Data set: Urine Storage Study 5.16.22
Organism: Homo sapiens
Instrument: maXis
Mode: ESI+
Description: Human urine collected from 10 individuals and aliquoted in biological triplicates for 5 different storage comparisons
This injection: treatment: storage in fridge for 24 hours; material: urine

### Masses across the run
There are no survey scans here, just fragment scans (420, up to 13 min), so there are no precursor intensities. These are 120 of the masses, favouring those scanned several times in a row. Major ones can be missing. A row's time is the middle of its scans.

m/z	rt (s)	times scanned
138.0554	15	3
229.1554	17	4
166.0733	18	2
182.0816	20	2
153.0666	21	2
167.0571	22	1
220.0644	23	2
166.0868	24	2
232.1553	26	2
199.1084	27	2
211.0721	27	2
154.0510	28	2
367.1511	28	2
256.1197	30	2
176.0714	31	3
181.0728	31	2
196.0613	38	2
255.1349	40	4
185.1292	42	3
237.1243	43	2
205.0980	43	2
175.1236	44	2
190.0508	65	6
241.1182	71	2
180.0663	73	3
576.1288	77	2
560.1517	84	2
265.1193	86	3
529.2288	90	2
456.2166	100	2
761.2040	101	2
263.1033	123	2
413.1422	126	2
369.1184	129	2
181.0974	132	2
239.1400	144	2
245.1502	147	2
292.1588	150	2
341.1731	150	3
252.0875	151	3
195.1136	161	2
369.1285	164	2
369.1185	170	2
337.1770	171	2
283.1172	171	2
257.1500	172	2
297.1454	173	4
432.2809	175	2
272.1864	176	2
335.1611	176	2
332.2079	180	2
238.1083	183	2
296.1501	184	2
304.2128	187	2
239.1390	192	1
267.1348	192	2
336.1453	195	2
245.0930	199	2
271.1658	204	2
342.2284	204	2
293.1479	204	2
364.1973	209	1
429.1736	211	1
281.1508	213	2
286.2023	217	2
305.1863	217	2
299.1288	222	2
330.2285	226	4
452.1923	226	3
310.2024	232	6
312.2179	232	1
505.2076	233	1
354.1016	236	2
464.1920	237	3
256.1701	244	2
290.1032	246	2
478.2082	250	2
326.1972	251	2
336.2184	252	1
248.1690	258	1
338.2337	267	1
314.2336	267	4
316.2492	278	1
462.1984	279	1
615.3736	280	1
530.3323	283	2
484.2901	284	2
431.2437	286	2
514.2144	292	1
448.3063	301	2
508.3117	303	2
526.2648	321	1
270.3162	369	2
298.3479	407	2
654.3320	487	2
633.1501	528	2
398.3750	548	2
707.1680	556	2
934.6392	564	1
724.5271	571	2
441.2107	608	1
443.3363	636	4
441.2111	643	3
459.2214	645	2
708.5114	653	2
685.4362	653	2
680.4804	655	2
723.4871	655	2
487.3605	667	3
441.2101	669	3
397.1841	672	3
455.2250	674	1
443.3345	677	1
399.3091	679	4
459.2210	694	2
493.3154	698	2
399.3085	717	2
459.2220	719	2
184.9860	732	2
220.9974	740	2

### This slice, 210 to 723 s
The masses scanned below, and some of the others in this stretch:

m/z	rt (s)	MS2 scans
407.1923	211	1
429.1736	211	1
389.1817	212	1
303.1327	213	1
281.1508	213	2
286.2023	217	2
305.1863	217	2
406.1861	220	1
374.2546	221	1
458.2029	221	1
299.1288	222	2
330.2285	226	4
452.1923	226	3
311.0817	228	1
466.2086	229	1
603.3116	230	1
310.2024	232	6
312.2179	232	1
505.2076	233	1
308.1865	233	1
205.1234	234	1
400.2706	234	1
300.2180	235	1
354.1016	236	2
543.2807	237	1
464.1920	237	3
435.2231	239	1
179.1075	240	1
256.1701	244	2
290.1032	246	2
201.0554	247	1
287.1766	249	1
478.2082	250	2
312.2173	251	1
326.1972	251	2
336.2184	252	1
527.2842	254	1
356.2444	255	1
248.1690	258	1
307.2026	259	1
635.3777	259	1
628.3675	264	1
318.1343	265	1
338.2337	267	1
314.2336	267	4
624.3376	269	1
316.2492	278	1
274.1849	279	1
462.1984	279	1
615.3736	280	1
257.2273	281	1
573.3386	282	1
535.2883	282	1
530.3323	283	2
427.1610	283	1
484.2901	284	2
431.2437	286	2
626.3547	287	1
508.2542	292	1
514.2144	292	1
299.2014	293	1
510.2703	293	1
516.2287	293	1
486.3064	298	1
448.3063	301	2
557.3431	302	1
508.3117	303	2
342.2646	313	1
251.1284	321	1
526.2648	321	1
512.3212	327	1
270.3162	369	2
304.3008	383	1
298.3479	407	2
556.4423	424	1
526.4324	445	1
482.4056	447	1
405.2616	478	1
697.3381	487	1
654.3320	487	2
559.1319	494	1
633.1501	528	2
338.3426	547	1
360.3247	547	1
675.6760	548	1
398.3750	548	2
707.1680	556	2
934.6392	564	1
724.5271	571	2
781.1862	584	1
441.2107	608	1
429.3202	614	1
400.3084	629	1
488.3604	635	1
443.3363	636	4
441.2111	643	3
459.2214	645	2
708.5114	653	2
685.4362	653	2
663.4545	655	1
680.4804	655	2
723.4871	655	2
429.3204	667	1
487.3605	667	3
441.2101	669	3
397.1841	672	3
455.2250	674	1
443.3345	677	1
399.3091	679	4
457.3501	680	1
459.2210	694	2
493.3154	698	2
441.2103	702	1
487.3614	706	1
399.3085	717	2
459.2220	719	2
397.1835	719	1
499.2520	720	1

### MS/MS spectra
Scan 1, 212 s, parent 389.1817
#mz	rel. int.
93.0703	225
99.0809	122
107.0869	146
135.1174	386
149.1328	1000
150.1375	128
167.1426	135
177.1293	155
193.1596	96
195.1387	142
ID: Composition C18H29O9+; not identified further.
Peak assignments: 93.0703 = C7H9+ | 99.0809 = C6H11O+ | 107.0869 = C8H11+ | 135.1174 = C10H15+ | 149.1328 = C11H17+ | 193.1596 = C13H21O+ | 195.1387 = C12H19O2+

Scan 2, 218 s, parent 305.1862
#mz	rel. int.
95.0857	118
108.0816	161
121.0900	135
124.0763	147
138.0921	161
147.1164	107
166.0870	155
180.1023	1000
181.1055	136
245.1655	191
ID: Composition C17H25N2O3+; not identified further.
Peak assignments: 95.0857 = C7H11+ | 108.0816 = C7H10N+ | 121.0900 = C8H11N+• | 124.0763 = C7H10NO+ | 138.0921 = C8H12NO+ | 166.0870 = C9H12NO2+ | 180.1023 = C10H14NO2+ | 245.1655 = C15H21N2O+

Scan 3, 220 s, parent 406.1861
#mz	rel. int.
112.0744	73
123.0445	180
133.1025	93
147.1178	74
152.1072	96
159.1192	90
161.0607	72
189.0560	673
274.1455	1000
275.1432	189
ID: C21H28NO7+; most likely C21H27NO7 as [M+H]+. No structure assigned. A better scan would help confirm this.
Peak assignments: 123.0445 = C7H7O2+ | 133.1025 = C10H13+ | 147.1178 = C11H15+ | 152.1072 = C9H14NO+ | 161.0607 = C10H9O2+ | 189.0560 = C11H9O3+ | 274.1455 = C16H20NO3+ | 275.1432 = C20H19O+
Chance of each structure for C21H27NO7 [M+H]+: O=C(C=CC=Cc1ccc(OC2OCC(O)C(O)C2O)c(O)c1)N1CCCCC1 (in silico), p=0.07 | O=C(C=CC=Cc1ccc(O)c(OC2OCC(O)C(O)C2O)c1)N1CCCCC1 (in silico), p=0.06 | other, p=0.87

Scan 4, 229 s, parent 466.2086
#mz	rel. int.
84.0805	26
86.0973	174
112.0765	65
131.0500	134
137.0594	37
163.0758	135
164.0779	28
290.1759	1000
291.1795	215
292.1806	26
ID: C23H32NO9+; most likely C23H31NO9 as [M+H]+. No structure assigned. Likely class: Organooxygen compounds.
Peak assignments: 86.0973 = C5H12N+ | 112.0765 = C6H10NO+ | 131.0500 = C9H7O+ | 163.0758 = C10H11O2+ | 290.1759 = C17H24NO3+
Chance of each structure for C23H31NO9 [M+H]+: COc1cc(CCC=CC(=O)N2CCCCC2)ccc1OC1OC(C(=O)O)C(O)C(O)C1O (in silico), p=0.19 | other, p=0.81

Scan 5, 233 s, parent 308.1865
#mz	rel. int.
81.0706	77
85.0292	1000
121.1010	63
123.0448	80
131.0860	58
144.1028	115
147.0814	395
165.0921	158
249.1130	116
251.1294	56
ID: Composition C17H26NO4+; not identified further.
Peak assignments: 81.0706 = C6H9+ | 85.0292 = C4H5O2+ | 121.1010 = C9H13+ | 123.0448 = C7H7O2+ | 131.0860 = C10H11+ | 144.1028 = C7H14NO2+ | 147.0814 = C10H11O+ | 165.0921 = C10H13O2+ | 249.1130 = C14H17O4+ | 251.1294 = C14H19O4+
Chance of each structure for C17H25NO4 [M+H]+: CC(C)c1ccc(C(=O)OC(CC(=O)[O-])C[N+](C)(C)C)cc1 (in silico), p=0.13 | CCCc1ccc(C(=O)OC(CC(=O)[O-])C[N+](C)(C)C)cc1 (in silico), p=0.04 | other, p=0.83

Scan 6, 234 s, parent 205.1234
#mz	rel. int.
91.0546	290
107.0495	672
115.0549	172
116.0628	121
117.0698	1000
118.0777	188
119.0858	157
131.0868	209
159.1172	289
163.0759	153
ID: 2-Hydroxyibuprofen, CC(C(=O)O)c1ccc(CC(C)(C)O)cc1; C13H18O3, [M+H-H2O]+. No standard was run. Likely class: Phenylpropanoic acids.
Peak assignments: 91.0546 = C7H7+ benzyl/tropylium | 107.0495 = C7H7O+ | 115.0549 = C9H7+ | 116.0628 = C9H8+• | 117.0698 = C9H9+ | 118.0777 = C9H10+• | 119.0858 = C9H11+ | 131.0868 = C10H11+ | 159.1172 = C12H15+ | 163.0759 = C10H11O2+
Chance of each structure for C13H18O3 [M+H-H2O]+: 2-Hydroxyibuprofen, CC(C(=O)O)c1ccc(CC(C)(C)O)cc1, p=0.90 | other, p=0.10

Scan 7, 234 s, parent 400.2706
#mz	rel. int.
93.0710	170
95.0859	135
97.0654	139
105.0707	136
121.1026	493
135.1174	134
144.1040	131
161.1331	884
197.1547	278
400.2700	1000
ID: Composition C21H38NO6+; not identified further.
Peak assignments: 93.0710 = C7H9+ | 95.0859 = C7H11+ | 97.0654 = C6H9O+ | 105.0707 = C8H9+ | 121.1026 = C9H13+ | 135.1174 = C10H15+ | 161.1331 = C12H17+ | 197.1547 = C12H21O2+ | 400.2700 = precursor

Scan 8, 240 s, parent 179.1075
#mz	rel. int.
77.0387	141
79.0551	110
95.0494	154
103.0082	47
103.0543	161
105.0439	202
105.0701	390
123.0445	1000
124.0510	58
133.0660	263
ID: Composition C11H15O2+; not identified further.
Peak assignments: 77.0387 = C6H5+ | 79.0551 = C6H7+ | 95.0494 = C6H7O+ | 103.0543 = C8H7+ | 105.0701 = C8H9+ | 123.0445 = C7H7O2+ | 133.0660 = C9H9O+

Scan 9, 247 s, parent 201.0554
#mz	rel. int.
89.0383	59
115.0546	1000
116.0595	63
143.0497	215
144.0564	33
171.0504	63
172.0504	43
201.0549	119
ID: Composition C12H9O3+; not identified further. Likely class: Benzodioxoles.
Peak assignments: 89.0383 = C7H5+ | 115.0546 = C9H7+ | 143.0497 = C10H7O+ | 201.0549 = precursor

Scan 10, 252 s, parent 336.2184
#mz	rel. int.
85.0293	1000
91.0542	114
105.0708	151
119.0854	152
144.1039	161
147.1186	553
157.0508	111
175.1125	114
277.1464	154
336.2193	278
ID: Composition C19H30NO4+; not identified further. Likely class: Fatty Acyls.
Peak assignments: 85.0293 = C4H5O2+ | 91.0542 = C7H7+ | 105.0708 = C8H9+ | 119.0854 = C9H11+ | 157.0508 = C7H9O4+ | 175.1125 = C12H15O+ | 336.2193 = precursor

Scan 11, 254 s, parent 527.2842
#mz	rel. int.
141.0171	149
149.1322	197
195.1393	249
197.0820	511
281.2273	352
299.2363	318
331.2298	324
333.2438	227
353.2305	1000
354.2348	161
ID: Tentative composition C27H43O10+. A better scan would help confirm this.
Peak assignments: 149.1322 = C11H17+ | 195.1393 = C12H19O2+ | 197.0820 = C10H13O4+ | 281.2273 = C21H29+ | 331.2298 = C21H31O3+ | 333.2438 = C21H33O3+
Chance of each structure for C27H42O10 [M+H]+: CC12CC(=O)C3C(CCC4CC(OC5OC(C(=O)O)C(O)C(O)C5O)CCC43C)C1CCC2C(O)CO, p=0.12 | other, p=0.88

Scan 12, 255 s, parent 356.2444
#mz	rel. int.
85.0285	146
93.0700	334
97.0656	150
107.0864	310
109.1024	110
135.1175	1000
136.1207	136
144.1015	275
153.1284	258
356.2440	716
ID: C19H34NO5+; most likely C19H33NO5 as [M+H]+. No structure assigned.
Peak assignments: 85.0285 = C4H5O2+ | 93.0700 = C7H9+ | 97.0656 = C6H9O+ | 107.0864 = C8H11+ | 109.1024 = C8H13+ | 135.1175 = C10H15+ | 144.1015 = C7H14NO2+ | 153.1284 = C10H17O+ | 356.2440 = precursor

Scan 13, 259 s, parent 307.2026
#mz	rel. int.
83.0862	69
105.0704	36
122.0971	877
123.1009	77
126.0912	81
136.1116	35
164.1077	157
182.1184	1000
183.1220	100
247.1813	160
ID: Tentative composition C17H27N2O3+.
Peak assignments: 83.0862 = C6H11+ | 122.0971 = C8H12N+ | 126.0912 = C7H12NO+ | 164.1077 = C10H14NO+ | 182.1184 = C10H16NO2+ | 247.1813 = C15H23N2O+

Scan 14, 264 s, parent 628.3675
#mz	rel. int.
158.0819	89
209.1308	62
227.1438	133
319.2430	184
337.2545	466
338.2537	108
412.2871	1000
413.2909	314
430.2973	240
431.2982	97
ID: C32H54NO11+; most likely C32H53NO11 as [M+H]+. No structure assigned.

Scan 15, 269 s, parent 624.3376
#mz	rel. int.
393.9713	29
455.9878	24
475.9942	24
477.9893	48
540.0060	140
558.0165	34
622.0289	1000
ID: Tentative composition C32H50NO11+. A better scan would help confirm this. Much of the strong signal is not assigned to this ion.

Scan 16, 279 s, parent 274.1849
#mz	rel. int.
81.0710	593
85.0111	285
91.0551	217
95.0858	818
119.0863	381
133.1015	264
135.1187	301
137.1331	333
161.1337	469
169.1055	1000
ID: Tentative composition C14H28NO2S+.
Peak assignments: 81.0710 = C6H9+ | 85.0111 = C4H5S+ | 91.0551 = C7H7+ | 95.0858 = C7H11+ | 119.0863 = C9H11+ | 133.1015 = C10H13+ | 137.1331 = C10H17+ | 161.1337 = C12H17+ | 169.1055 = C10H17S+

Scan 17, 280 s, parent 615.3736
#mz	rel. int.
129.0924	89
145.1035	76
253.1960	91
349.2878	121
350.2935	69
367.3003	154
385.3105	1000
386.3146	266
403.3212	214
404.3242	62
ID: C32H55O11+; most likely C32H54O11 as [M+H]+. No structure assigned. Likely class: Steroids and steroid derivatives.
Peak assignments: 129.0924 = C7H13O2+ | 253.1960 = C19H25+ | 385.3105 = C26H41O2+ | 403.3212 = C26H43O3+

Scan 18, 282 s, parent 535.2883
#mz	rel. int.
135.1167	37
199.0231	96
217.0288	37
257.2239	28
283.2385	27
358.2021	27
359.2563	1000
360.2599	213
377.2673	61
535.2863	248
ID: C27H44NaO9+; most likely C27H44O9 as [M+Na]+. No structure assigned. Likely class: Steroids and steroid derivatives.
Peak assignments: 359.2563 = C21H36NaO3+ | 377.2673 = C21H38NaO4+ | 535.2863 = precursor
Chance of each structure for C27H44O9 [M+Na]+: Pregnanetriol 3a-O-b-glucuronide, CC(O)C1(O)CCC2C3CCC4CC(OC5OC(C(=O)O)C(O)C(O)C5O)CCC4(C)C3CCC21C, p=0.09 | CC(O)C1CCC2C3CC(O)C4CC(OC5OC(C(=O)O)C(O)C(O)C5O)CCC4(C)C3CCC12C, p=0.04 | other, p=0.87

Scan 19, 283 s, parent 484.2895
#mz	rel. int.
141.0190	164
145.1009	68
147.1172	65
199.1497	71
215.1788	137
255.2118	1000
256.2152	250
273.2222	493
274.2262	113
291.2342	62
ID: Likely Androsterone glucuronide, CC12CCC3C(CCC4CC(OC5OC(C(=O)O)C(O)C(O)C5O)CCC43C)C1CCC2=O or a close isomer (C25H38O8, [M+NH4]+). Likely class: Steroids and steroid derivatives.
Peak assignments: 141.0190 = C6H5O4+ | 145.1009 = C11H13+ | 147.1172 = C11H15+ | 199.1497 = C15H19+ | 255.2118 = C19H27+ | 273.2222 = C19H29O+ | 291.2342 = C19H31O2+

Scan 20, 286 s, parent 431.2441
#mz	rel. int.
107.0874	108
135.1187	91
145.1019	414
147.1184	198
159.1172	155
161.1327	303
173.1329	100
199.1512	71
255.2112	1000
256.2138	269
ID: Appears at about the same time as scan 19, and the two masses fit one molecule, C25H38O8, as [M+NH4]+ there and [M+H-2H2O]+ here. Likely Androsterone glucuronide, CC12CCC3C(CCC4CC(OC5OC(C(=O)O)C(O)C(O)C5O)CCC43C)C1CCC2=O or a close isomer (C25H38O8, [M+H-2H2O]+). Likely class: Steroids and steroid derivatives.
Peak assignments: 145.1019 = C11H13+ | 147.1184 = C11H15+ | 159.1172 = C12H15+ | 161.1327 = C12H17+ | 173.1329 = C13H17+ | 255.2112 = C19H27+

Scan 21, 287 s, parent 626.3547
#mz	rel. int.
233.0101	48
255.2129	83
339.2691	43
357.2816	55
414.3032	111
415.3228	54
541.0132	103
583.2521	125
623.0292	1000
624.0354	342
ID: Tentative composition C32H52NO11+. Much of the strong signal is not assigned to this ion.

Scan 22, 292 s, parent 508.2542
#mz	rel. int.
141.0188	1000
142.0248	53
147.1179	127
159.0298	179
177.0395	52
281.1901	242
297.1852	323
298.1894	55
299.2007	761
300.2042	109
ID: C26H38NO9+; most likely C26H34O9 as [M+NH4]+. No structure assigned.
Peak assignments: 141.0188 = C6H5O4+ | 147.1179 = C11H15+ | 159.0298 = C6H7O5+ | 177.0395 = C6H9O6+ | 281.1901 = C20H25O+ | 297.1852 = C20H25O2+ | 299.2007 = C20H27O2+

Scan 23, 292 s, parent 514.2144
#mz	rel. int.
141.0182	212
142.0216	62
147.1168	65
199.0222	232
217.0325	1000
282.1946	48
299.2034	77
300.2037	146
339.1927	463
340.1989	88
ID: C26H34NaO9+; most likely C26H34O9 as [M+Na]+. No structure assigned. The selected precursor is its M+1 isotope peak.

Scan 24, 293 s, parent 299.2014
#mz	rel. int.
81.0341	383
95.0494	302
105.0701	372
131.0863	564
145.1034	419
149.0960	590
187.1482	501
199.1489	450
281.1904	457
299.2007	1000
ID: Composition C20H27O2+; not identified further.
Peak assignments: 81.0341 = C5H5O+ | 95.0494 = C6H7O+ | 105.0701 = C8H9+ | 131.0863 = C10H11+ | 149.0960 = C10H13O+ | 187.1482 = C14H19+ | 199.1489 = C15H19+ | 281.1904 = C20H25O+ | 299.2007 = precursor

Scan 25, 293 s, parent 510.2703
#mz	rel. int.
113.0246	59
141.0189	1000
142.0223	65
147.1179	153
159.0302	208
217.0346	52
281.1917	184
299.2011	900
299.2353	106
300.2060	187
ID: C26H40NO9+; most likely C26H36O9 as [M+NH4]+. No structure assigned.
Peak assignments: 113.0246 = C5H5O3+ | 141.0189 = C6H5O4+ | 147.1179 = C11H15+ | 159.0302 = C6H7O5+ | 217.0346 = C8H9O7+ | 281.1917 = C20H25O+ | 299.2011 = C20H27O2+

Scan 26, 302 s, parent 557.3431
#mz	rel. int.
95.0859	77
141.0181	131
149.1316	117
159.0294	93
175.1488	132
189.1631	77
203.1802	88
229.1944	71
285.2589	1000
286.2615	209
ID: C28H49N2O9+; most likely C28H45NO9 as [M+NH4]+. No structure assigned. Likely class: Steroids and steroid derivatives.
Peak assignments: 95.0859 = C7H11+ | 141.0181 = C6H5O4+ | 159.0294 = C6H7O5+ | 175.1488 = C13H19+ | 203.1802 = C15H23+ | 285.2589 = C21H33+
Chance of each structure for C28H45NO9 [M+NH4]+: CC(OC1OC(C(=O)O)C(O)C(O)C1O)C1CCC2C3CCC4CC(OC(N)=O)CCC4(C)C3CCC12C (in silico), p=0.07 | CC(OC(N)=O)C1CCC2C3CCC4CC(OC5OC(C(=O)O)C(O)C(O)C5O)CCC4(C)C3CCC12C (in silico), p=0.03 | other, p=0.90

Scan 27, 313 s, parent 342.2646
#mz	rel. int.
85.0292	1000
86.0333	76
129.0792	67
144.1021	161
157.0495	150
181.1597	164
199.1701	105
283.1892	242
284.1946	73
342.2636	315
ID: Composition C19H36NO4+; not identified further. Likely class: Fatty Acyls.
Peak assignments: 85.0292 = C4H5O2+ | 144.1021 = C7H14NO2+ | 157.0495 = C7H9O4+ | 181.1597 = C12H21O+ | 199.1701 = C12H23O2+ | 342.2636 = precursor

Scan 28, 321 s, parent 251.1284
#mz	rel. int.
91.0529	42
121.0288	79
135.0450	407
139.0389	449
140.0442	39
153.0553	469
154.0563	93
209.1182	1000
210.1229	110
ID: C14H19O4+; most likely C14H18O4 as [M+H]+. No structure assigned.
Peak assignments: 121.0288 = C7H5O2+ | 135.0450 = C8H7O2+ | 139.0389 = C7H7O3+ | 153.0553 = C8H9O3+ | 209.1182 = C12H17O3+

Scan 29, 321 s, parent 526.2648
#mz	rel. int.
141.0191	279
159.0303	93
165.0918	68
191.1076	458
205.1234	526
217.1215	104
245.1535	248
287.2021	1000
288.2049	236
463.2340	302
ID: C26H40NO10+; most likely C26H36O10 as [M+NH4]+. No structure assigned. Likely class: Prenol lipids.
Peak assignments: 141.0191 = C6H5O4+ | 159.0303 = C6H7O5+ | 165.0918 = C10H13O2+ | 191.1076 = C12H15O2+ | 205.1234 = C13H17O2+ | 245.1535 = C16H21O2+ | 287.2021 = C19H27O2+ | 463.2340 = C25H35O8+

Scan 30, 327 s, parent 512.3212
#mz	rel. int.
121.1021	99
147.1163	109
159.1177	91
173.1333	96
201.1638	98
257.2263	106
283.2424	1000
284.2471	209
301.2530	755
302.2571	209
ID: C27H46NO8+; most likely C27H42O8 as [M+NH4]+. No structure assigned. Likely class: Steroids and steroid derivatives.
Peak assignments: 121.1021 = C9H13+ | 159.1177 = C12H15+ | 173.1333 = C13H17+ | 201.1638 = C15H21+ | 257.2263 = C19H29+ | 283.2424 = C21H31+ | 301.2530 = C21H33O+
Chance of each structure for C27H42O8 [M+NH4]+: CC(=O)C1CCC2C3CCC4CC(OC5OC(C(=O)O)C(O)C(O)C5O)CCC4(C)C3CCC12C (in silico), p=0.19 | other, p=0.81

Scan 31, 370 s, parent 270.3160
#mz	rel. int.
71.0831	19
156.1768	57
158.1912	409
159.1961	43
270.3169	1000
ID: Likely Dimethyldioctylammonium, CCCCCCCC[N+](C)(C)CCCCCCCC (C18H40N, [M]+). Likely class: Organonitrogen compounds.
Peak assignments: 158.1912 = C10H24N+ | 270.3169 = precursor
Chance of each structure for C18H40N [M]+: Dimethyldioctylammonium, CCCCCCCC[N+](C)(C)CCCCCCCC, p=0.83 | other, p=0.17

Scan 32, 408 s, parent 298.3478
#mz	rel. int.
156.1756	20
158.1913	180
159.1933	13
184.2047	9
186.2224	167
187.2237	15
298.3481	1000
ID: Composition C20H44N+; not identified further. Likely class: Organonitrogen compounds.
Peak assignments: 156.1756 = C10H22N+ | 158.1913 = C10H24N+ | 186.2224 = C12H28N+ | 298.3481 = precursor

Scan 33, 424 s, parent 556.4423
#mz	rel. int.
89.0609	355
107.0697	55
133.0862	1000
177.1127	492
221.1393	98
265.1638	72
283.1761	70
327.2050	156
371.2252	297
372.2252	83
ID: [M+NH4]+ of C28H58O9; a weak lead is Octaethylene glycol monododecyl ether, CCCCCCCCCCCCOCCOCCOCCOCCOCCOCCOCCOCCO or something close to it. Likely class: Organooxygen compounds.
Peak assignments: 89.0609 = C4H9O2+ | 107.0697 = C4H11O3+ | 133.0862 = C6H13O3+ | 177.1127 = C8H17O4+ | 221.1393 = C10H21O5+ | 283.1761 = C12H27O7+ | 372.2252 = C15H34NO9+

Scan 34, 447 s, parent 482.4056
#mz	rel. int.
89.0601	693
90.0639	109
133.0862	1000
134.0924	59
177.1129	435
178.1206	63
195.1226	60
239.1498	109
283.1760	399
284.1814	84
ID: C25H56NO7+; most likely C25H52O7 as [M+NH4]+. No structure assigned. Likely class: Organooxygen compounds.
Peak assignments: 195.1226 = C8H19O5+ | 239.1498 = C10H23O6+ | 283.1760 = C12H27O7+
Chance of each structure for C25H52O7 [M+NH4]+: CCCCCCCCCCCCCOCCOCCOCCOCCOCCOCCO, p=0.27 | CCCCCCCCCCCC(C)OCCOCCOCCOCCOCCOCCO (in silico), p=0.08 | other, p=0.65

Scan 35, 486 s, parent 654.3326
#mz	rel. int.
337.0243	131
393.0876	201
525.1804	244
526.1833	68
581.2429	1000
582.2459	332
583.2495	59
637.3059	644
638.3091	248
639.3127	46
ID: Tentative composition C33H54NO8P2+. This spectrum alone may not be enough to confirm it.
Peak assignments: 337.0243 = C11H15O8P2+ | 393.0876 = C15H23O8P2+ | 525.1804 = C25H35O8P2+ | 581.2429 = C29H43O8P2+ | 637.3059 = C33H51O8P2+
Chance of each structure for C33H50O8P2 [M+NH4]+: CC(C)(C)c1ccc(OP2(=O)OCC3(CO2)COP(=O)(Oc2ccc(C(C)(C)C)cc2C(C)(C)C)OC3)c(C(C)(C)C)c1, p=0.25 | other, p=0.75

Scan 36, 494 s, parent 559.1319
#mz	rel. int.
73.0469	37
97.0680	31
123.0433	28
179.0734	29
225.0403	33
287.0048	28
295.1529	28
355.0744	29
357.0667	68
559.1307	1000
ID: Likely siloxane background ion. A better scan would help confirm this.

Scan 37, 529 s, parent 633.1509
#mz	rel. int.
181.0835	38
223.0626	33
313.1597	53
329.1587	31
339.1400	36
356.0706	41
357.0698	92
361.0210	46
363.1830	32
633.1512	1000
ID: Likely siloxane background ion. A better scan would help confirm this.

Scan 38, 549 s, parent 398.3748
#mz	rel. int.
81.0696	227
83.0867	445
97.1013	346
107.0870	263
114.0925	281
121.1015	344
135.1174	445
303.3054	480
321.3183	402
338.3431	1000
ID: Low-mass fragments fit 135.1174 C10H15+, 121.1015 C9H13+, 114.0925 C6H12NO+, 97.1013 C7H13+, 81.0696 C6H9+.

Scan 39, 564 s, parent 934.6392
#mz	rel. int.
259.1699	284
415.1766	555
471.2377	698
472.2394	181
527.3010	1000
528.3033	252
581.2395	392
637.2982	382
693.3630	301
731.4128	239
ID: Tentatively CC(C)(C)c1cc(CCC(=O)OCC(CO)(COC(=O)CCc2cc(C(C)(C)C)c(O)c(C(C)(C)C)c2)COC(=O)CCc2cc(C(C)(C)C)c(O)c(C(C)(C)C)c2)cc(C(C)(C)C)c1O (C56H84O10, [M+NH4]+). A better scan would help confirm this.
Peak assignments: 259.1699 = C17H23O2+ | 415.1766 = C23H27O7+ | 471.2377 = C27H35O7+ | 527.3010 = C31H43O7+ | 581.2395 = C32H37O10+ | 693.3630 = C40H53O10+
Chance of each structure for C56H84O10 [M+NH4]+: CC(C)(C)c1cc(CCC(=O)OCC(CO)(COC(=O)CCc2cc(C(C)(C)C)c(O)c(C(C)(C)C)c2)COC(=O)CCc2cc(C(C)(C)C)c(O)c(C(C)(C)C)c2)cc(C(C)(C)C)c1O, p=0.61 | other, p=0.39

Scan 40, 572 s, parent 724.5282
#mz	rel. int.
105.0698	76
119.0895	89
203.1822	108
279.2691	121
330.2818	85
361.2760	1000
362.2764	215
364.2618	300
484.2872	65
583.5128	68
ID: Tentatively the lipid PE O-36:5 (C41H74NO7P, [M+H]+).
Peak assignments: 105.0698 = C8H9+ | 279.2691 = C19H35O+ | 330.2818 = C22H36NO+ | 361.2760 = C23H37O3+ | 364.2618 = C18H39NO4P+ | 583.5128 = C39H67O3+

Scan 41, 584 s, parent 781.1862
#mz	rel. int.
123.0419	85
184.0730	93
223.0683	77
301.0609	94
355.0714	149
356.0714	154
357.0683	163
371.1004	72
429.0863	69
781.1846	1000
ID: Likely siloxane background ion. A better scan would help confirm this.

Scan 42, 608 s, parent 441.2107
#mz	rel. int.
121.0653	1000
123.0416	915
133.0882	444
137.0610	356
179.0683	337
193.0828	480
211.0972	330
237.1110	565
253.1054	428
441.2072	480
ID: Low-mass fragments fit 137.0610 C8H9O2+, 121.0653 C8H9O+.

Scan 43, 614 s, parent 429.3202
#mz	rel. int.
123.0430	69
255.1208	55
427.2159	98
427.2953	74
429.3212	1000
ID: Tentative composition C24H45O6+. A better scan would help confirm this.

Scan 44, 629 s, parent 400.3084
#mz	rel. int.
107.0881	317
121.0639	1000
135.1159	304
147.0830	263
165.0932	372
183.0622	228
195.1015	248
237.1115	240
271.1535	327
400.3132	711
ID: Composition C22H42NO5+; not identified further. A better scan would help confirm this.

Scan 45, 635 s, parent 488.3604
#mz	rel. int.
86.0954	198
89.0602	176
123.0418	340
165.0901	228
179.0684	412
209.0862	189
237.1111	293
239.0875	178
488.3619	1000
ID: Composition C26H50NO7+; not identified further. A better scan would help confirm this.

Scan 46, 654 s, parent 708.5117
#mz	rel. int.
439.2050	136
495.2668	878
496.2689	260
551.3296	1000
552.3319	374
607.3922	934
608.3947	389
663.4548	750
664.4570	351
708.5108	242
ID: Mass differences fit C2H7N to 663.4548. Candidate ion formulas, none certain: C46H66N3O3+, score 0.09.

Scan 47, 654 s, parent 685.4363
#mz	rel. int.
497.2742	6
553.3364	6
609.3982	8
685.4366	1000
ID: Tentative composition C42H63NaO4P+. This ion alone may not settle the call.

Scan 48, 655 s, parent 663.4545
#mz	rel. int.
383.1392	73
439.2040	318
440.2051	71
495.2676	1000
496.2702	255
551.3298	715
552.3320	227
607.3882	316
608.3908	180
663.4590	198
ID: C42H63O4P, seen as [M+H]+. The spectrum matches Tris(2,4-di-tert-butylphenyl)phosphate, CC(C)(C)c1ccc(OP(=O)(Oc2ccc(C(C)(C)C)cc2C(C)(C)C)Oc2ccc(C(C)(C)C)cc2C(C)(C)C)c(C(C)(C)C)c1 (MSI level 2). Isomers are not excluded. Belongs to Organic acids and derivatives > Organic phosphoric acids and derivatives.
Peak assignments: 439.2040 = C26H32O4P+ | 495.2676 = C30H40O4P+ | 551.3298 = C34H48O4P+ | 663.4590 = precursor

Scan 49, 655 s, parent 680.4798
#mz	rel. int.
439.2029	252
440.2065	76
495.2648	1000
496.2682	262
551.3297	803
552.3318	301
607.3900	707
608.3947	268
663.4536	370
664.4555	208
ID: Elutes with scan 48, and together they fit one molecule, C42H63O4P, as [M+H]+ there and [M+NH4]+ here. So this ion is probably C42H67NO4P+.

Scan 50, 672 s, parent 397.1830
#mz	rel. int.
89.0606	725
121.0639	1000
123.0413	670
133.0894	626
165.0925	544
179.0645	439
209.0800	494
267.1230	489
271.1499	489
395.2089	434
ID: Tentative composition C18H30NaO8+. A better scan would help confirm this.

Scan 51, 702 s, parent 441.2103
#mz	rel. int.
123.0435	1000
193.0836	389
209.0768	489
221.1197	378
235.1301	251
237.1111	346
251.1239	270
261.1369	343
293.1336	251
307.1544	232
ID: Not annotated.

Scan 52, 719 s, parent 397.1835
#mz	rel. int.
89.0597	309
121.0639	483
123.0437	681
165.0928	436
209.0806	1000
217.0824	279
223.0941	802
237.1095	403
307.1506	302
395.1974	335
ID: Tentative composition C18H30NaO8+. A better scan would help confirm this.

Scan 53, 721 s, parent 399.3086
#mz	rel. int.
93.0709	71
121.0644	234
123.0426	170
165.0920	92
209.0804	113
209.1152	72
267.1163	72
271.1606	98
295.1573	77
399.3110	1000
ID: Low-mass fragments fit 93.0709 C7H9+.

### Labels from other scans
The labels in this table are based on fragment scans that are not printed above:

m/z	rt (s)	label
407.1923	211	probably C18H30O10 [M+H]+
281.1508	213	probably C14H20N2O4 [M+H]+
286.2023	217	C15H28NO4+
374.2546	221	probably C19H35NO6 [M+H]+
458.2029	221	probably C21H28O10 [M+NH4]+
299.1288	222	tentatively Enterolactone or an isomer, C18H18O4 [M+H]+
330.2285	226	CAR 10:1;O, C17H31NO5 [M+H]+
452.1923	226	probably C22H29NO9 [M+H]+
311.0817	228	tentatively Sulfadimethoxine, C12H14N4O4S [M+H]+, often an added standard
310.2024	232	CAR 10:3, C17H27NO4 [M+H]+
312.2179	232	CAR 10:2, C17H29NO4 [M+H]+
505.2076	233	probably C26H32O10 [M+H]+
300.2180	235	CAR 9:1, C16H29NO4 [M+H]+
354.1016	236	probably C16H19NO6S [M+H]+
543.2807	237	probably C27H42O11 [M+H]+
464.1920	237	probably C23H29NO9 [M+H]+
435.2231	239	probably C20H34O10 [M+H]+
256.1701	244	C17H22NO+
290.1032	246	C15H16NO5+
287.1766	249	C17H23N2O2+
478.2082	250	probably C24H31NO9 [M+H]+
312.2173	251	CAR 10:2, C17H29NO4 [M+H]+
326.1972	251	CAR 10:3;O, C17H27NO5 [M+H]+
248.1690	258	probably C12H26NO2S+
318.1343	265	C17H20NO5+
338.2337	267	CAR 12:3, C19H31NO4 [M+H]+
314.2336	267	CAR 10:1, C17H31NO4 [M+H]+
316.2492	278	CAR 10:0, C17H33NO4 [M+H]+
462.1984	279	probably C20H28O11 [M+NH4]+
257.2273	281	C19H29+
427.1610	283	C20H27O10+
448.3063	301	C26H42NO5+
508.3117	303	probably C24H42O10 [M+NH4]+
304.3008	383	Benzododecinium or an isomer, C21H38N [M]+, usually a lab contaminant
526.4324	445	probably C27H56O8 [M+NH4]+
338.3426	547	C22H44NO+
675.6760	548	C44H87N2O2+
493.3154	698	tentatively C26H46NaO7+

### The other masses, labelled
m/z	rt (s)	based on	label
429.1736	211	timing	probably [M+Na]+ of the molecule that gives 407.1923 (C18H30O10)
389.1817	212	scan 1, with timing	probably [M+H-H2O]+ of the molecule that gives 407.1923 (C18H30O10)
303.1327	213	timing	probably [M+Na]+ of the molecule that gives 281.1508 (C14H20N2O4)
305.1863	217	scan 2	C17H25N2O3+
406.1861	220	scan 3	probably C21H27NO7 [M+H]+
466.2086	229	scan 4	probably C23H31NO9 [M+H]+
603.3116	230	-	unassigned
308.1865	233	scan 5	C17H26NO4+
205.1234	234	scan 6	2-Hydroxyibuprofen, C13H18O3 [M+H-H2O]+
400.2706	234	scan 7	C21H38NO6+
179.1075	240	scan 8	C11H15O2+
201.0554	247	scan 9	C12H9O3+
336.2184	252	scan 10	C19H30NO4+
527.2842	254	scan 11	tentatively C27H43O10+
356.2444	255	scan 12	probably C19H33NO5 [M+H]+
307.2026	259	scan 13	tentatively C17H27N2O3+
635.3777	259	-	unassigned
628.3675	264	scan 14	probably C32H53NO11 [M+H]+
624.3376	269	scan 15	tentatively C32H50NO11+ (the spectrum may be mixed)
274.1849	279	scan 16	tentatively C14H28NO2S+
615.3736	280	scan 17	probably C32H54O11 [M+H]+
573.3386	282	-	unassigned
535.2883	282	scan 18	probably C27H44O9 [M+Na]+
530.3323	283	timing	probably [M+NH4]+ of the molecule that gives 535.2883 (C27H44O9)
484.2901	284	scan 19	likely Androsterone glucuronide or an isomer, C25H38O8 [M+NH4]+
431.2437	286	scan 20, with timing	probably [M+H-2H2O]+ of the molecule that gives 484.2901 (likely Androsterone glucuronide or an isomer)
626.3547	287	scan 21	tentatively C32H52NO11+ (the spectrum may be mixed)
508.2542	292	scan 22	probably C26H34O9 [M+NH4]+
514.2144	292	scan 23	perhaps an isotope peak of C26H34NaO9+
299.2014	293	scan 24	C20H27O2+
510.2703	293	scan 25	probably C26H36O9 [M+NH4]+
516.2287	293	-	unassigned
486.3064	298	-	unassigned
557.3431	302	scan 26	probably C28H45NO9 [M+NH4]+
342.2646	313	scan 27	C19H36NO4+
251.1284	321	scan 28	probably C14H18O4 [M+H]+
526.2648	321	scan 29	probably C26H36O10 [M+NH4]+
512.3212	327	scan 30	probably C27H42O8 [M+NH4]+
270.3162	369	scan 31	likely Dimethyldioctylammonium, C18H40N [M]+, usually a lab contaminant
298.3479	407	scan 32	C20H44N+
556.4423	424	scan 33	tentatively Octaethylene glycol monododecyl ether or an isomer, C28H58O9 [M+NH4]+, usually a lab contaminant
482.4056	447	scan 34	probably C25H52O7 [M+NH4]+
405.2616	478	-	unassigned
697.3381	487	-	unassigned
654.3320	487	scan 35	tentatively C33H54NO8P2+
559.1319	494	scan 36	probably a siloxane background ion
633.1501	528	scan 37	probably a siloxane background ion
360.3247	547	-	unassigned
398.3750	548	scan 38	unassigned
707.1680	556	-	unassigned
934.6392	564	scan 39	tentatively CC(C)(C)c1cc(CCC(=O)OCC(CO)(COC(=O)CCc2cc(C(C)(C)C)c(O)c(C(C)(C)C)c2)COC(=O)CCc2cc(C(C)(C)C)c(O)c(C(C)(C)C)c2)cc(C(C)(C)C)c1O, C56H84O10 [M+NH4]+, usually a lab contaminant
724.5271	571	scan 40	tentatively PE O-36:5, C41H74NO7P [M+H]+
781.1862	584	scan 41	probably a siloxane background ion
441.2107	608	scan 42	unassigned
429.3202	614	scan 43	tentatively C24H45O6+
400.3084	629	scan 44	probably C22H42NO5+
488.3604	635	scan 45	probably C26H50NO7+
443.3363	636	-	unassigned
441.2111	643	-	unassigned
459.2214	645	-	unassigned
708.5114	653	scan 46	unassigned
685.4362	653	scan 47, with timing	probably [M+Na]+ of the molecule that gives 663.4545 (putatively Tris(2,4-di-tert-butylphenyl)phosphate), usually a lab contaminant
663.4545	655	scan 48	putatively Tris(2,4-di-tert-butylphenyl)phosphate, C42H63O4P [M+H]+, usually a lab contaminant
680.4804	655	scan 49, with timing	probably [M+NH4]+ of the molecule that gives 663.4545 (putatively Tris(2,4-di-tert-butylphenyl)phosphate), usually a lab contaminant
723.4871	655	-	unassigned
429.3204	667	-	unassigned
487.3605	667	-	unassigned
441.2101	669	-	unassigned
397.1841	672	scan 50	tentatively C18H30NaO8+
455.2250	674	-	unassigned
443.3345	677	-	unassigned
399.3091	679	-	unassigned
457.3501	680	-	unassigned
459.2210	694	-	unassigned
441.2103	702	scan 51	unassigned
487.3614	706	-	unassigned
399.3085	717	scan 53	unassigned
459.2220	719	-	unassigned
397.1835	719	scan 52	tentatively C18H30NaO8+
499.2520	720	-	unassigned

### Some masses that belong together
- At 211 s, 3 masses probably come from one molecule, C18H30O10: 407.1923 [M+H]+, 429.1736 [M+Na]+ and 389.1817 [M+H-H2O]+.
- At 213 s, 2 masses probably come from one molecule, C14H20N2O4: 281.1508 [M+H]+ and 303.1327 [M+Na]+.
- At 282 s, 2 masses probably come from one molecule, C27H44O9: 535.2883 [M+Na]+ and 530.3323 [M+NH4]+.
- At 284 s, 2 masses probably come from one molecule, likely Androsterone glucuronide or an isomer (C25H38O8): 484.2901 [M+NH4]+ and 431.2437 [M+H-2H2O]+.
- At 655 s, 3 masses probably come from one molecule, putatively Tris(2,4-di-tert-butylphenyl)phosphate (C42H63O4P), usually a lab contaminant: 663.4545 [M+H]+, 685.4362 [M+Na]+ and 680.4804 [M+NH4]+.